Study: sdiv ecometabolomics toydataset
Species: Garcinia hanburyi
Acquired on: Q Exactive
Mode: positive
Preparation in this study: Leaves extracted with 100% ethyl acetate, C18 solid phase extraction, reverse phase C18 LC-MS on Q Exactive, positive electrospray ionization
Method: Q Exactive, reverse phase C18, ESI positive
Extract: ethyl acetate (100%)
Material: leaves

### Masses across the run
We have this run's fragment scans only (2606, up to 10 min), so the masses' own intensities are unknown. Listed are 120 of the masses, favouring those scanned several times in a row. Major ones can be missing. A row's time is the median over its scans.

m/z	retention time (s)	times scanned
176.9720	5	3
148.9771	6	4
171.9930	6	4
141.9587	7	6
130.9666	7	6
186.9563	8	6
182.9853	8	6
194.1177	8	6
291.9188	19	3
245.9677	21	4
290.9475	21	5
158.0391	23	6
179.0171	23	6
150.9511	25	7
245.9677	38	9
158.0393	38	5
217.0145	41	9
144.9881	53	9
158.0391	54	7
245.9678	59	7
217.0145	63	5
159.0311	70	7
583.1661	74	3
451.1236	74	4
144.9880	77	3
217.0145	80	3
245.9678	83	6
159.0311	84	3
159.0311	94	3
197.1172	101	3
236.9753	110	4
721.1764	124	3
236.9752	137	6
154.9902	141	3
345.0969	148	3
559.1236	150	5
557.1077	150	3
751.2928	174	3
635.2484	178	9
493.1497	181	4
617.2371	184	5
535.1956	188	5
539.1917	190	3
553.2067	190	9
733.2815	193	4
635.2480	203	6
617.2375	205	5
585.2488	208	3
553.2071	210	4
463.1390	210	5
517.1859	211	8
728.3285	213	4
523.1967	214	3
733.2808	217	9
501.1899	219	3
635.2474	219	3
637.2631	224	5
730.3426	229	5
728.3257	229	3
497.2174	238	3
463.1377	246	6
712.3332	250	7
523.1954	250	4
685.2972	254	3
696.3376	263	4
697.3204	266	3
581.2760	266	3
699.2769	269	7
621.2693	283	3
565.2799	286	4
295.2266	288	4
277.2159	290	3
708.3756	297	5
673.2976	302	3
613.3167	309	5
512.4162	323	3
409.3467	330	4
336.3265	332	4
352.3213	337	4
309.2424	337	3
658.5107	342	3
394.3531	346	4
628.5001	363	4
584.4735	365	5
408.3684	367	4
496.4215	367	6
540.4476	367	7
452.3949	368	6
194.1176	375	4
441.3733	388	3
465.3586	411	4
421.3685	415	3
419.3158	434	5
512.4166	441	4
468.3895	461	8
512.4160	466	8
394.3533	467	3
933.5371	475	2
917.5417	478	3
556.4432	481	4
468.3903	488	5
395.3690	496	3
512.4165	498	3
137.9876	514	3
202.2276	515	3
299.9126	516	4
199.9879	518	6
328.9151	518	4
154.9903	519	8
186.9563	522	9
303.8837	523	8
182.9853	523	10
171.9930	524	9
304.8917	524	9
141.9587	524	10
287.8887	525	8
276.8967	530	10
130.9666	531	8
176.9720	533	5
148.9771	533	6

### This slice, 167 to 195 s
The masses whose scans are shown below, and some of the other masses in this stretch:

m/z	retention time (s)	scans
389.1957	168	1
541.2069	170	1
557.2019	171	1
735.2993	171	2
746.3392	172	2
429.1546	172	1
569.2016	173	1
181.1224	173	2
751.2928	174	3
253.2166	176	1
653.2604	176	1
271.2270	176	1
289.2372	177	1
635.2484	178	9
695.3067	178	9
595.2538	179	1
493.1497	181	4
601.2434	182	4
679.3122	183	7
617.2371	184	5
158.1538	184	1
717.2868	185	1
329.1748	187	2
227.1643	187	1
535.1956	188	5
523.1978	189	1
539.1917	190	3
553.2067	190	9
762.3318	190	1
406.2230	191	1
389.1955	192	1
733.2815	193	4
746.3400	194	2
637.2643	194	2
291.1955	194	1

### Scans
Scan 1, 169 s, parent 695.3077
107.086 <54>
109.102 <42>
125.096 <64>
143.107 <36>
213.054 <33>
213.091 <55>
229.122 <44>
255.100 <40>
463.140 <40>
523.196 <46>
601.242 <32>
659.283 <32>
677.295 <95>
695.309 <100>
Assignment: Formula candidates: C38H47O12+ 0.72; C36H48NaO12+ 0.14; C39H43N4O8+ 0.08. Top candidate: [M+H]+ of C38H46O12. Under C38H47O12+: peaks explained: 677.295 C38H45O11+, 659.283 C38H43O10+, 601.242 C35H37O9+, 523.196 C29H31O9+, 463.140 C26H23O8+, 229.122 C15H17O2+, 213.091 C14H13O2+, 213.054 C13H9O3+, 143.107 C8H15O2+, 125.096 C8H13O+, 109.102 C8H13+, 107.086 C8H11+.

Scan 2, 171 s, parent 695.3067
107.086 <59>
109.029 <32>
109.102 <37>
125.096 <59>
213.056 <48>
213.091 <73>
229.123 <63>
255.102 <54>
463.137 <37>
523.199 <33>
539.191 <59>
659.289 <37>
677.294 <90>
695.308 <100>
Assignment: Ion formula probably C38H47O12+. This ion alone may not settle the call.
Fragment ions:
695.308 = C38H47O12+ precursor
677.294 = C38H45O11+ loss of H2O
659.289 = C38H43O10+ loss of 2 H2O
539.191 = C29H31O10+ loss of C9H16O2
523.199 = C29H31O9+ loss of C9H16O3
463.137 = C26H23O8+
255.102 = C16H15O3+
229.123 = C15H17O2+
213.091 = C14H13O2+
213.056 = C13H9O3+
125.096 = C8H13O+
109.102 = C8H13+
109.029 = C6H5O2+
107.086 = C8H11+

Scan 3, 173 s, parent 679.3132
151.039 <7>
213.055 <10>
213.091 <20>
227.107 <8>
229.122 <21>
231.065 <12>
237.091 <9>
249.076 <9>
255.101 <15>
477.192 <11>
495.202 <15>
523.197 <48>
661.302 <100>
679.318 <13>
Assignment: Likely formula C38H46O11 ([M+H]+, ion C38H47O11+). Class: Benzopyrans.
Fragment ions:
679.318 = C38H47O11+ precursor
661.302 = C38H45O10+ loss of H2O
523.197 = C29H31O9+ loss of C9H16O2
495.202 = C28H31O8+ loss of C10H16O3
477.192 = C28H29O7+
255.101 = C16H15O3+
249.076 = C13H13O5+
237.091 = C16H13O2+
231.065 = C13H11O4+
229.122 = C15H17O2+
227.107 = C15H15O2+
213.091 = C14H13O2+
213.055 = C13H9O3+
151.039 = C8H7O3+
Structure candidates for C38H46O11 [M+H]+, most likely first:
CC(=CCC12OC(C)(C)C3CC(C=C4C(=O)c5c(O)c6c(c(CC(O)C(C)(C)O)c5OC431)OC(C)(CC=CC(C)(C)O)C=C6)C2=O)OC=O (0.19)
something else (0.81)

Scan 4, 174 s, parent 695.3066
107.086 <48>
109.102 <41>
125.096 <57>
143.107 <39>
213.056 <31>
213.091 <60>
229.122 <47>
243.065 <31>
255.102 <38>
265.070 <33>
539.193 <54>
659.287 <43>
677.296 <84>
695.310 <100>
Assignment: Ion formula probably C38H47O12+. This ion alone may not settle the call.
Fragment ions:
695.310 = C38H47O12+ precursor
677.296 = C38H45O11+ loss of H2O
659.287 = C38H43O10+ loss of 2 H2O
539.193 = C29H31O10+ loss of C9H16O2
265.070 = C13H13O6+
255.102 = C16H15O3+
243.065 = C14H11O4+
229.122 = C15H17O2+
213.091 = C14H13O2+
213.056 = C13H9O3+
143.107 = C8H15O2+
125.096 = C8H13O+
109.102 = C8H13+
107.086 = C8H11+

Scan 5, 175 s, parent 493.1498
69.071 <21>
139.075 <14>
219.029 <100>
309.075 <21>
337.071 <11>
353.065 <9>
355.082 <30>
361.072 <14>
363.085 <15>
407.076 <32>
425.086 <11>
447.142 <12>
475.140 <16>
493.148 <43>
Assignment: Ion formula C27H25O9+; adduct and structure open.
Fragment ions:
493.148 = C27H25O9+ precursor
475.140 = C27H23O8+ loss of H2O
447.142 = C26H23O7+ loss of CH2O2
425.086 = C22H17O9+ loss of C5H8
407.076 = C22H15O8+ loss of C5H10O
361.072 = C21H13O6+ loss of C6H12O3
355.082 = C19H15O7+ loss of C8H10O2
353.065 = C19H13O7+ loss of C8H12O2
337.071 = C19H13O6+ loss of C8H12O3
309.075 = C18H13O5+ loss of C9H12O4
219.029 = C11H7O5+
139.075 = C8H11O2+
69.071 = C5H9+

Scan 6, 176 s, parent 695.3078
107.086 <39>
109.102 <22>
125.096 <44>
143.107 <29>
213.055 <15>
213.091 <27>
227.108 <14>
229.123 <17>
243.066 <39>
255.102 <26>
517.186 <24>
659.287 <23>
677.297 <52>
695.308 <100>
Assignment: Ion formula probably C38H47O12+. This ion alone may not settle the call.
Fragment ions:
695.308 = C38H47O12+ precursor
677.297 = C38H45O11+ loss of H2O
659.287 = C38H43O10+ loss of 2 H2O
517.186 = C30H29O8+ loss of C8H18O4
255.102 = C16H15O3+
243.066 = C14H11O4+
229.123 = C15H17O2+
227.108 = C15H15O2+
213.091 = C14H13O2+
213.055 = C13H9O3+
143.107 = C8H15O2+
125.096 = C8H13O+
109.102 = C8H13+
107.086 = C8H11+

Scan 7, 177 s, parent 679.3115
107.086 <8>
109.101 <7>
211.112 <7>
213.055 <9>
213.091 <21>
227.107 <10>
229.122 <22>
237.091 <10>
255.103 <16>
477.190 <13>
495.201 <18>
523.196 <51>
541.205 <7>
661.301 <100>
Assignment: Likely formula C38H46O11 ([M+H]+, ion C38H47O11+). Class: Benzopyrans.
Fragment ions:
661.301 = C38H45O10+ loss of H2O
523.196 = C29H31O9+ loss of C9H16O2
495.201 = C28H31O8+ loss of C10H16O3
477.190 = C28H29O7+
255.103 = C16H15O3+
237.091 = C16H13O2+
229.122 = C15H17O2+
227.107 = C15H15O2+
213.091 = C14H13O2+
213.055 = C13H9O3+
211.112 = C15H15O+
109.101 = C8H13+
107.086 = C8H11+
Structure candidates for C38H46O11 [M+H]+, most likely first:
CC(=CCC12OC(C)(C)C3CC(C=C4C(=O)c5c(O)c6c(c(CC(O)C(C)(C)O)c5OC431)OC(C)(CC=CC(C)(C)O)C=C6)C2=O)OC=O (0.19)
something else (0.81)

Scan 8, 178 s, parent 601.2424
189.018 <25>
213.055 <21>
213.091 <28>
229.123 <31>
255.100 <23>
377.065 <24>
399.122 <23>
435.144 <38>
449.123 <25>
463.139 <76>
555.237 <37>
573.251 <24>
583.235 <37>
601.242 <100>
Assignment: Ion formula probably C35H37O9+.
Fragment ions:
601.242 = C35H37O9+ precursor
583.235 = C35H35O8+ loss of H2O
573.251 = C34H37O8+ loss of CO
555.237 = C34H35O7+ loss of CH2O2
463.139 = C26H23O8+ loss of C9H14O
449.123 = C25H21O8+ loss of C10H16O
435.144 = C25H23O7+ loss of C10H14O2
399.122 = C25H19O5+
377.065 = C21H13O7+
229.123 = C15H17O2+
213.091 = C14H13O2+
213.055 = C13H9O3+

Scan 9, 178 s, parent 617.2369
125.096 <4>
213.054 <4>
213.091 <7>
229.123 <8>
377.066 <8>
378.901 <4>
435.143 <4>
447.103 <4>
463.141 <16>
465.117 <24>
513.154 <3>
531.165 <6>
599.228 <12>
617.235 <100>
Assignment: Ion formula probably C33H38NaO10+. This ion alone may not settle the call.
Fragment ions:
617.235 = C33H38NaO10+ precursor
599.228 = C33H36NaO9+ loss of H2O
463.141 = C26H23O8+ loss of C7H15NaO2
229.123 = C15H17O2+
213.091 = C14H13O2+
213.054 = C13H9O3+
125.096 = C8H13O+

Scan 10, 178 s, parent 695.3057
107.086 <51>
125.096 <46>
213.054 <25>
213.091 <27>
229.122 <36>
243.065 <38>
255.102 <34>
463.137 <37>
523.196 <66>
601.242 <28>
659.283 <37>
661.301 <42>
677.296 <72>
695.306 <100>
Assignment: Ion formula probably C38H47O12+. This ion alone may not settle the call.
Fragment ions:
695.306 = C38H47O12+ precursor
677.296 = C38H45O11+ loss of H2O
659.283 = C38H43O10+ loss of 2 H2O
601.242 = C35H37O9+
523.196 = C29H31O9+ loss of C9H16O3
255.102 = C16H15O3+
243.065 = C14H11O4+
229.122 = C15H17O2+
213.091 = C14H13O2+
213.054 = C13H9O3+
125.096 = C8H13O+
107.086 = C8H11+

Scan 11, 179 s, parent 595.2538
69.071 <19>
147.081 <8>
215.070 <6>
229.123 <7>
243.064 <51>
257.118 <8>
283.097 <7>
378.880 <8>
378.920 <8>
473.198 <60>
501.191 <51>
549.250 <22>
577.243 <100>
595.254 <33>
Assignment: Ion formula probably C33H39O10+.
Fragment ions:
595.254 = C33H39O10+ precursor
577.243 = C33H37O9+ loss of H2O
549.250 = C32H37O8+ loss of CH2O2
501.191 = C30H29O7+
473.198 = C29H29O6+ loss of C4H10O4
283.097 = C17H15O4+
257.118 = C16H17O3+
243.064 = C14H11O4+
229.123 = C15H17O2+
215.070 = C13H11O3+
147.081 = C10H11O+
69.071 = C5H9+

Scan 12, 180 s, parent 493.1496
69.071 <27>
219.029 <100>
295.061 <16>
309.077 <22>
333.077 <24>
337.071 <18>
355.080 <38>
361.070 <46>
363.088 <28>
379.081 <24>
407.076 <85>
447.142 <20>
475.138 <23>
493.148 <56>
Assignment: Ion formula C27H25O9+; adduct and structure open.
Fragment ions:
493.148 = C27H25O9+ precursor
475.138 = C27H23O8+ loss of H2O
407.076 = C22H15O8+ loss of C5H10O
379.081 = C21H15O7+ loss of C6H10O2
363.088 = C21H15O6+ loss of C6H10O3
361.070 = C21H13O6+ loss of C6H12O3
337.071 = C19H13O6+ loss of C8H12O3
333.077 = C20H13O5+ loss of C7H12O4
309.077 = C18H13O5+ loss of C9H12O4
295.061 = C17H11O5+ loss of C10H14O4
219.029 = C11H7O5+
69.071 = C5H9+

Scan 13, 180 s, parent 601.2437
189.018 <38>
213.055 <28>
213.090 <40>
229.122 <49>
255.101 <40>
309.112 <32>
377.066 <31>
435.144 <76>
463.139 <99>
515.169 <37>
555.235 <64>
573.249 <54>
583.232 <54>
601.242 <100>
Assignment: Ion formula probably C35H37O9+.
Fragment ions:
601.242 = C35H37O9+ precursor
583.232 = C35H35O8+ loss of H2O
573.249 = C34H37O8+ loss of CO
515.169 = C30H27O8+ loss of C5H10O
463.139 = C26H23O8+ loss of C9H14O
435.144 = C25H23O7+ loss of C10H14O2
377.066 = C21H13O7+
309.112 = C19H17O4+
255.101 = C16H15O3+
229.122 = C15H17O2+
213.090 = C14H13O2+
213.055 = C13H9O3+

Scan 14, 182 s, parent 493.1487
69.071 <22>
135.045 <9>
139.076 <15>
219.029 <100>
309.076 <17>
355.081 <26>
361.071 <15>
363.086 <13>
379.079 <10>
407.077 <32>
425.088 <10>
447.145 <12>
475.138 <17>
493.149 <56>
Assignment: Ion formula C27H25O9+; adduct and structure open.
Fragment ions:
493.149 = C27H25O9+ precursor
475.138 = C27H23O8+ loss of H2O
447.145 = C26H23O7+ loss of CH2O2
425.088 = C22H17O9+ loss of C5H8
407.077 = C22H15O8+ loss of C5H10O
363.086 = C21H15O6+ loss of C6H10O3
361.071 = C21H13O6+ loss of C6H12O3
355.081 = C19H15O7+ loss of C8H10O2
309.076 = C18H13O5+ loss of C9H12O4
219.029 = C11H7O5+
139.076 = C8H11O2+
135.045 = C8H7O2+
69.071 = C5H9+

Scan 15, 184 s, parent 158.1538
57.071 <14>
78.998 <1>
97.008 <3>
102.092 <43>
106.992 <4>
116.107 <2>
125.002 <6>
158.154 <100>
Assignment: Likely formula C9H19NO ([M+H]+, ion C9H20NO+).
Fragment ions:
158.154 = C9H20NO+ precursor
116.107 = C6H14NO+ loss of C3H6
102.092 = C5H12NO+ loss of C4H8
57.071 = C4H9+ loss of C5H11NO

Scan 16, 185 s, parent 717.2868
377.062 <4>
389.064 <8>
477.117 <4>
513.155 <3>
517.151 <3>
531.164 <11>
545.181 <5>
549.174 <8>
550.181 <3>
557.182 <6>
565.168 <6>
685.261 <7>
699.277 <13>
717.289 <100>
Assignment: Precursor loses H2O to 699.277, CH4O to 685.261.

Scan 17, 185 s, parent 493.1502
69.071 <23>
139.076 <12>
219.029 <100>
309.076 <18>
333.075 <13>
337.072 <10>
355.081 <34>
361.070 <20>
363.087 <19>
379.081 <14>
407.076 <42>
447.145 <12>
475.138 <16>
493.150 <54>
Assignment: Ion formula C27H25O9+; adduct and structure open.
Fragment ions:
493.150 = C27H25O9+ precursor
475.138 = C27H23O8+ loss of H2O
447.145 = C26H23O7+ loss of CH2O2
407.076 = C22H15O8+ loss of C5H10O
379.081 = C21H15O7+ loss of C6H10O2
363.087 = C21H15O6+ loss of C6H10O3
361.070 = C21H13O6+ loss of C6H12O3
355.081 = C19H15O7+ loss of C8H10O2
337.072 = C19H13O6+ loss of C8H12O3
333.075 = C20H13O5+ loss of C7H12O4
309.076 = C18H13O5+ loss of C9H12O4
219.029 = C11H7O5+
139.076 = C8H11O2+
69.071 = C5H9+

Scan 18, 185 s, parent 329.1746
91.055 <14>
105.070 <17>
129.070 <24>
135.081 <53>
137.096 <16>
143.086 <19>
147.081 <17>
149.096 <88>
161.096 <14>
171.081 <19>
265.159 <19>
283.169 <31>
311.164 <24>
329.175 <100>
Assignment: Ion formula C20H25O4+; adduct and structure open.
Fragment ions:
329.175 = C20H25O4+ precursor
311.164 = C20H23O3+ loss of H2O
283.169 = C19H23O2+ loss of CH2O2
265.159 = C19H21O+ loss of CH2O2 + H2O
171.081 = C12H11O+ loss of C8H14O3
161.096 = C11H13O+ loss of C9H12O3
149.096 = C10H13O+ loss of C10H12O3
147.081 = C10H11O+ loss of C10H14O3
143.086 = C11H11+ loss of C9H14O4
137.096 = C9H13O+ loss of C11H12O3
135.081 = C9H11O+ loss of C11H14O3
129.070 = C10H9+
105.070 = C8H9+
91.055 = C7H7+

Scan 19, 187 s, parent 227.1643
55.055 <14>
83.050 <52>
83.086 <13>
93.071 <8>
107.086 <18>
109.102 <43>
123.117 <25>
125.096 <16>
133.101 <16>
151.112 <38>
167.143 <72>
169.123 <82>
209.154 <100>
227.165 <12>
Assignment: Likely formula C13H22O3 ([M+H]+, ion C13H23O3+).
Fragment ions:
227.165 = C13H23O3+ precursor
209.154 = C13H21O2+ loss of H2O
169.123 = C10H17O2+ loss of C3H6O
167.143 = C11H19O+ loss of C2H4O2
151.112 = C10H15O+ loss of C3H8O2
133.101 = C10H13+
125.096 = C8H13O+ loss of C5H10O2
123.117 = C9H15+ loss of C4H8O3
109.102 = C8H13+ loss of C5H10O3
107.086 = C8H11+ loss of C5H12O3
93.071 = C7H9+ loss of C6H14O3
83.086 = C6H11+ loss of C7H12O3
83.050 = C5H7O+ loss of C8H16O2
55.055 = C4H7+ loss of C9H16O3

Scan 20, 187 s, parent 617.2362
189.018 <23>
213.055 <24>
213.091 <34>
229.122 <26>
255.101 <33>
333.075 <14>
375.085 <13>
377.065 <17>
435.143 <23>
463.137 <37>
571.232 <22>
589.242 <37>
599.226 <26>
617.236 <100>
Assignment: Precursor loses H2O to 599.226, CO to 589.242, CH2O2 to 571.232. Formula candidates: C28H42O13P+ 0.57; C33H38NaO10+ 0.28. Top candidate: [M+H]+ of C28H41O13P. Under C28H42O13P+: peaks explained: 599.226 C28H40O12P+, 589.242 C27H42O12P+, 571.232 C27H40O11P+, 463.137 C19H28O11P+, 377.065 C14H18O10P+, 375.085 C15H20O9P+, 229.122 C15H17O2+, 213.091 C14H13O2+, 213.055 C13H9O3+.

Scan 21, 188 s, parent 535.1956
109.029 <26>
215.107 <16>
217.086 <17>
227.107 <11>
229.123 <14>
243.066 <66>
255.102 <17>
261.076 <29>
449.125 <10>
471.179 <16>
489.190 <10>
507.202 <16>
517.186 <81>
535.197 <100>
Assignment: Likely formula C30H30O9 ([M+H]+, ion C30H31O9+).
Fragment ions:
535.197 = C30H31O9+ precursor
517.186 = C30H29O8+ loss of H2O
507.202 = C29H31O8+ loss of CO
489.190 = C29H29O7+ loss of CH2O2
471.179 = C29H27O6+ loss of CH2O2 + H2O
449.125 = C25H21O8+ loss of C5H10O
261.076 = C14H13O5+
255.102 = C16H15O3+
243.066 = C14H11O4+
229.123 = C15H17O2+
227.107 = C15H15O2+
217.086 = C13H13O3+
215.107 = C14H15O2+
109.029 = C6H5O2+

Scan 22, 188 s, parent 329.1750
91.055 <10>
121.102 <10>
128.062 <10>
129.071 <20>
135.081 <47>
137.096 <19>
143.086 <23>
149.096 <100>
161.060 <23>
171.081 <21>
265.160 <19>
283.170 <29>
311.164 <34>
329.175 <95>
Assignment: Ion formula C20H25O4+; adduct and structure open. Possibly formed in the source.
Fragment ions:
329.175 = C20H25O4+ precursor
311.164 = C20H23O3+ loss of H2O
283.170 = C19H23O2+ loss of CH2O2
265.160 = C19H21O+ loss of CH2O2 + H2O
171.081 = C12H11O+ loss of C8H14O3
161.060 = C10H9O2+ loss of C10H16O2
149.096 = C10H13O+ loss of C10H12O3
143.086 = C11H11+ loss of C9H14O4
137.096 = C9H13O+ loss of C11H12O3
135.081 = C9H11O+ loss of C11H14O3
129.071 = C10H9+
128.062 = C10H8+•
121.102 = C9H13+
91.055 = C7H7+

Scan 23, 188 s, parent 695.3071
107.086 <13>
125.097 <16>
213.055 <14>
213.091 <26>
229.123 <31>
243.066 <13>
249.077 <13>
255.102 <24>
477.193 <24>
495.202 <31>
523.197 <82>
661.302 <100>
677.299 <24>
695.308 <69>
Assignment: Ion formula probably C38H47O12+. This ion alone may not settle the call.
Fragment ions:
695.308 = C38H47O12+ precursor
677.299 = C38H45O11+ loss of H2O
523.197 = C29H31O9+ loss of C9H16O3
495.202 = C28H31O8+
477.193 = C28H29O7+
255.102 = C16H15O3+
249.077 = C13H13O5+
243.066 = C14H11O4+
229.123 = C15H17O2+
213.091 = C14H13O2+
213.055 = C13H9O3+
125.097 = C8H13O+
107.086 = C8H11+

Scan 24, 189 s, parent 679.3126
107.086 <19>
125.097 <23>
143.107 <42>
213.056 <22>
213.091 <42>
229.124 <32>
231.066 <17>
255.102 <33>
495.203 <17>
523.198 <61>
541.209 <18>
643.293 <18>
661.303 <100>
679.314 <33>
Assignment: Likely formula C38H46O11 ([M+H]+, ion C38H47O11+).
Fragment ions:
679.314 = C38H47O11+ precursor
661.303 = C38H45O10+ loss of H2O
643.293 = C38H43O9+ loss of 2 H2O
541.209 = C29H33O10+ loss of C9H14O
523.198 = C29H31O9+ loss of C9H16O2
495.203 = C28H31O8+ loss of C10H16O3
255.102 = C16H15O3+
231.066 = C13H11O4+
229.124 = C15H17O2+
213.091 = C14H13O2+
213.056 = C13H9O3+
143.107 = C8H15O2+
125.097 = C8H13O+
107.086 = C8H11+
Structure candidates for C38H46O11 [M+H]+, most likely first:
CC(=CCC12OC(C)(C)C3CC(C=C4C(=O)c5c(O)c6c(c(CC(O)C(C)(C)O)c5OC431)OC(C)(CC=CC(C)(C)O)C=C6)C2=O)OC=O (0.19)
something else (0.81)

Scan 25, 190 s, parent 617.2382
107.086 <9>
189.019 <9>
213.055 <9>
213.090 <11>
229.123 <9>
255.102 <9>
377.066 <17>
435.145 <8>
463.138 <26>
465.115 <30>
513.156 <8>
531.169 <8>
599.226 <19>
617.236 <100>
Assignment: Precursor ion composition C28H34FN6O9+; no structure assigned.
Fragment ions:
617.236 = C28H34FN6O9+ precursor
599.226 = C28H32FN6O8+ loss of H2O
465.115 = C18H18FN6O8+ loss of C10H16O

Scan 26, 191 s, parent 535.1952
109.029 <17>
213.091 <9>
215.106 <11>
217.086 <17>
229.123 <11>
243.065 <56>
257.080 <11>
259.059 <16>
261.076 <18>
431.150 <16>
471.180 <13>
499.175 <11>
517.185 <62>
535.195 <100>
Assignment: Likely formula C30H30O9 ([M+H]+, ion C30H31O9+).
Fragment ions:
535.195 = C30H31O9+ precursor
517.185 = C30H29O8+ loss of H2O
499.175 = C30H27O7+ loss of 2 H2O
471.180 = C29H27O6+ loss of CH2O2 + H2O
431.150 = C26H23O6+ loss of C4H8O3
261.076 = C14H13O5+
259.059 = C14H11O5+
257.080 = C15H13O4+
243.065 = C14H11O4+
229.123 = C15H17O2+
217.086 = C13H13O3+
215.106 = C14H15O2+
213.091 = C14H13O2+
109.029 = C6H5O2+

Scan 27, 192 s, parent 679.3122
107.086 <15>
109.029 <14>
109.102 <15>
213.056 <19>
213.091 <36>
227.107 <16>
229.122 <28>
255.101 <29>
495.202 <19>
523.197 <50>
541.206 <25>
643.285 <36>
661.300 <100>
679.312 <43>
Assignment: Likely formula C38H46O11 ([M+H]+, ion C38H47O11+). Class: Benzopyrans.
Fragment ions:
679.312 = C38H47O11+ precursor
661.300 = C38H45O10+ loss of H2O
541.206 = C29H33O10+ loss of C9H14O
523.197 = C29H31O9+ loss of C9H16O2
495.202 = C28H31O8+ loss of C10H16O3
255.101 = C16H15O3+
229.122 = C15H17O2+
227.107 = C15H15O2+
213.091 = C14H13O2+
213.056 = C13H9O3+
109.102 = C8H13+
109.029 = C6H5O2+
107.086 = C8H11+
Structure candidates for C38H46O11 [M+H]+, most likely first:
CC(=CCC12OC(C)(C)C3CC(C=C4C(=O)c5c(O)c6c(c(CC(O)C(C)(C)O)c5OC431)OC(C)(CC=CC(C)(C)O)C=C6)C2=O)OC=O (0.19)
something else (0.81)

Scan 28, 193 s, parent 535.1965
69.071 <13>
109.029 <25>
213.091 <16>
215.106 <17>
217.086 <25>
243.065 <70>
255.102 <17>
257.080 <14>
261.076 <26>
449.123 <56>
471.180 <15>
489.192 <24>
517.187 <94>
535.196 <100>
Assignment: Likely formula C30H30O9 ([M+H]+, ion C30H31O9+).
Fragment ions:
535.196 = C30H31O9+ precursor
517.187 = C30H29O8+ loss of H2O
489.192 = C29H29O7+ loss of CH2O2
471.180 = C29H27O6+ loss of CH2O2 + H2O
449.123 = C25H21O8+ loss of C5H10O
261.076 = C14H13O5+
257.080 = C15H13O4+
255.102 = C16H15O3+
243.065 = C14H11O4+
217.086 = C13H13O3+
215.106 = C14H15O2+
213.091 = C14H13O2+
109.029 = C6H5O2+
69.071 = C5H9+

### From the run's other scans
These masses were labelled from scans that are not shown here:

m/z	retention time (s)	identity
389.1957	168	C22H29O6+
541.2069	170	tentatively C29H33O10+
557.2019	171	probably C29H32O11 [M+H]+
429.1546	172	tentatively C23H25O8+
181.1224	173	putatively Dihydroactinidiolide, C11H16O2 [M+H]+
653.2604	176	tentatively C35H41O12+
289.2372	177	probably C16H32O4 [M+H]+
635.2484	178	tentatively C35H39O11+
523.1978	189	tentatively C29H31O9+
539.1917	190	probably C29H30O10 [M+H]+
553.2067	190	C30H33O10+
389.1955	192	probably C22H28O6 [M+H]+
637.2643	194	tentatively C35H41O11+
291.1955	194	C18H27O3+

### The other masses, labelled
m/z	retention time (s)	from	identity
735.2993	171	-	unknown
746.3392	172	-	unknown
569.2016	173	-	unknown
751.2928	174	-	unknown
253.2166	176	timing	probably [M+H-2H2O]+ of the molecule that gives 289.2372 (C16H32O4)
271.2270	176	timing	probably [M+H-H2O]+ of the molecule that gives 289.2372 (C16H32O4)
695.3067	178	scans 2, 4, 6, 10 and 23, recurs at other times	tentatively C38H47O12+ (perhaps background, or a peak's tail)
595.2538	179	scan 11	tentatively C33H39O10+
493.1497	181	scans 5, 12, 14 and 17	C27H25O9+
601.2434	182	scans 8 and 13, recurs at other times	tentatively C35H37O9+ (perhaps background, or a peak's tail)
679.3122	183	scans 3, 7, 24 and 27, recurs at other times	probably C38H46O11 [M+H]+ (perhaps background, or a peak's tail)
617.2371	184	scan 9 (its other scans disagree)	tentatively C33H38NaO10+
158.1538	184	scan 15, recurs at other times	probably C9H19NO [M+H]+ (perhaps background, or a peak's tail)
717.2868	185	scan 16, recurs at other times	unknown (perhaps background, or a peak's tail)
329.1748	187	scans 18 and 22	C20H25O4+
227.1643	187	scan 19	probably C13H22O3 [M+H]+
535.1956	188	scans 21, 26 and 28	probably C30H30O9 [M+H]+
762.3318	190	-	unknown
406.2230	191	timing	probably [M+NH4]+ of the molecule that gives 389.1955 (C22H28O6)
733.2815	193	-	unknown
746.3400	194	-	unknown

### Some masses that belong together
- At 177 s, 3 masses probably come from one molecule, C16H32O4: 289.2372 [M+H]+, 271.2270 [M+H-H2O]+ and 253.2166 [M+H-2H2O]+.
- At 192 s, 2 masses probably come from one molecule, C22H28O6: 389.1955 [M+H]+ and 406.2230 [M+NH4]+.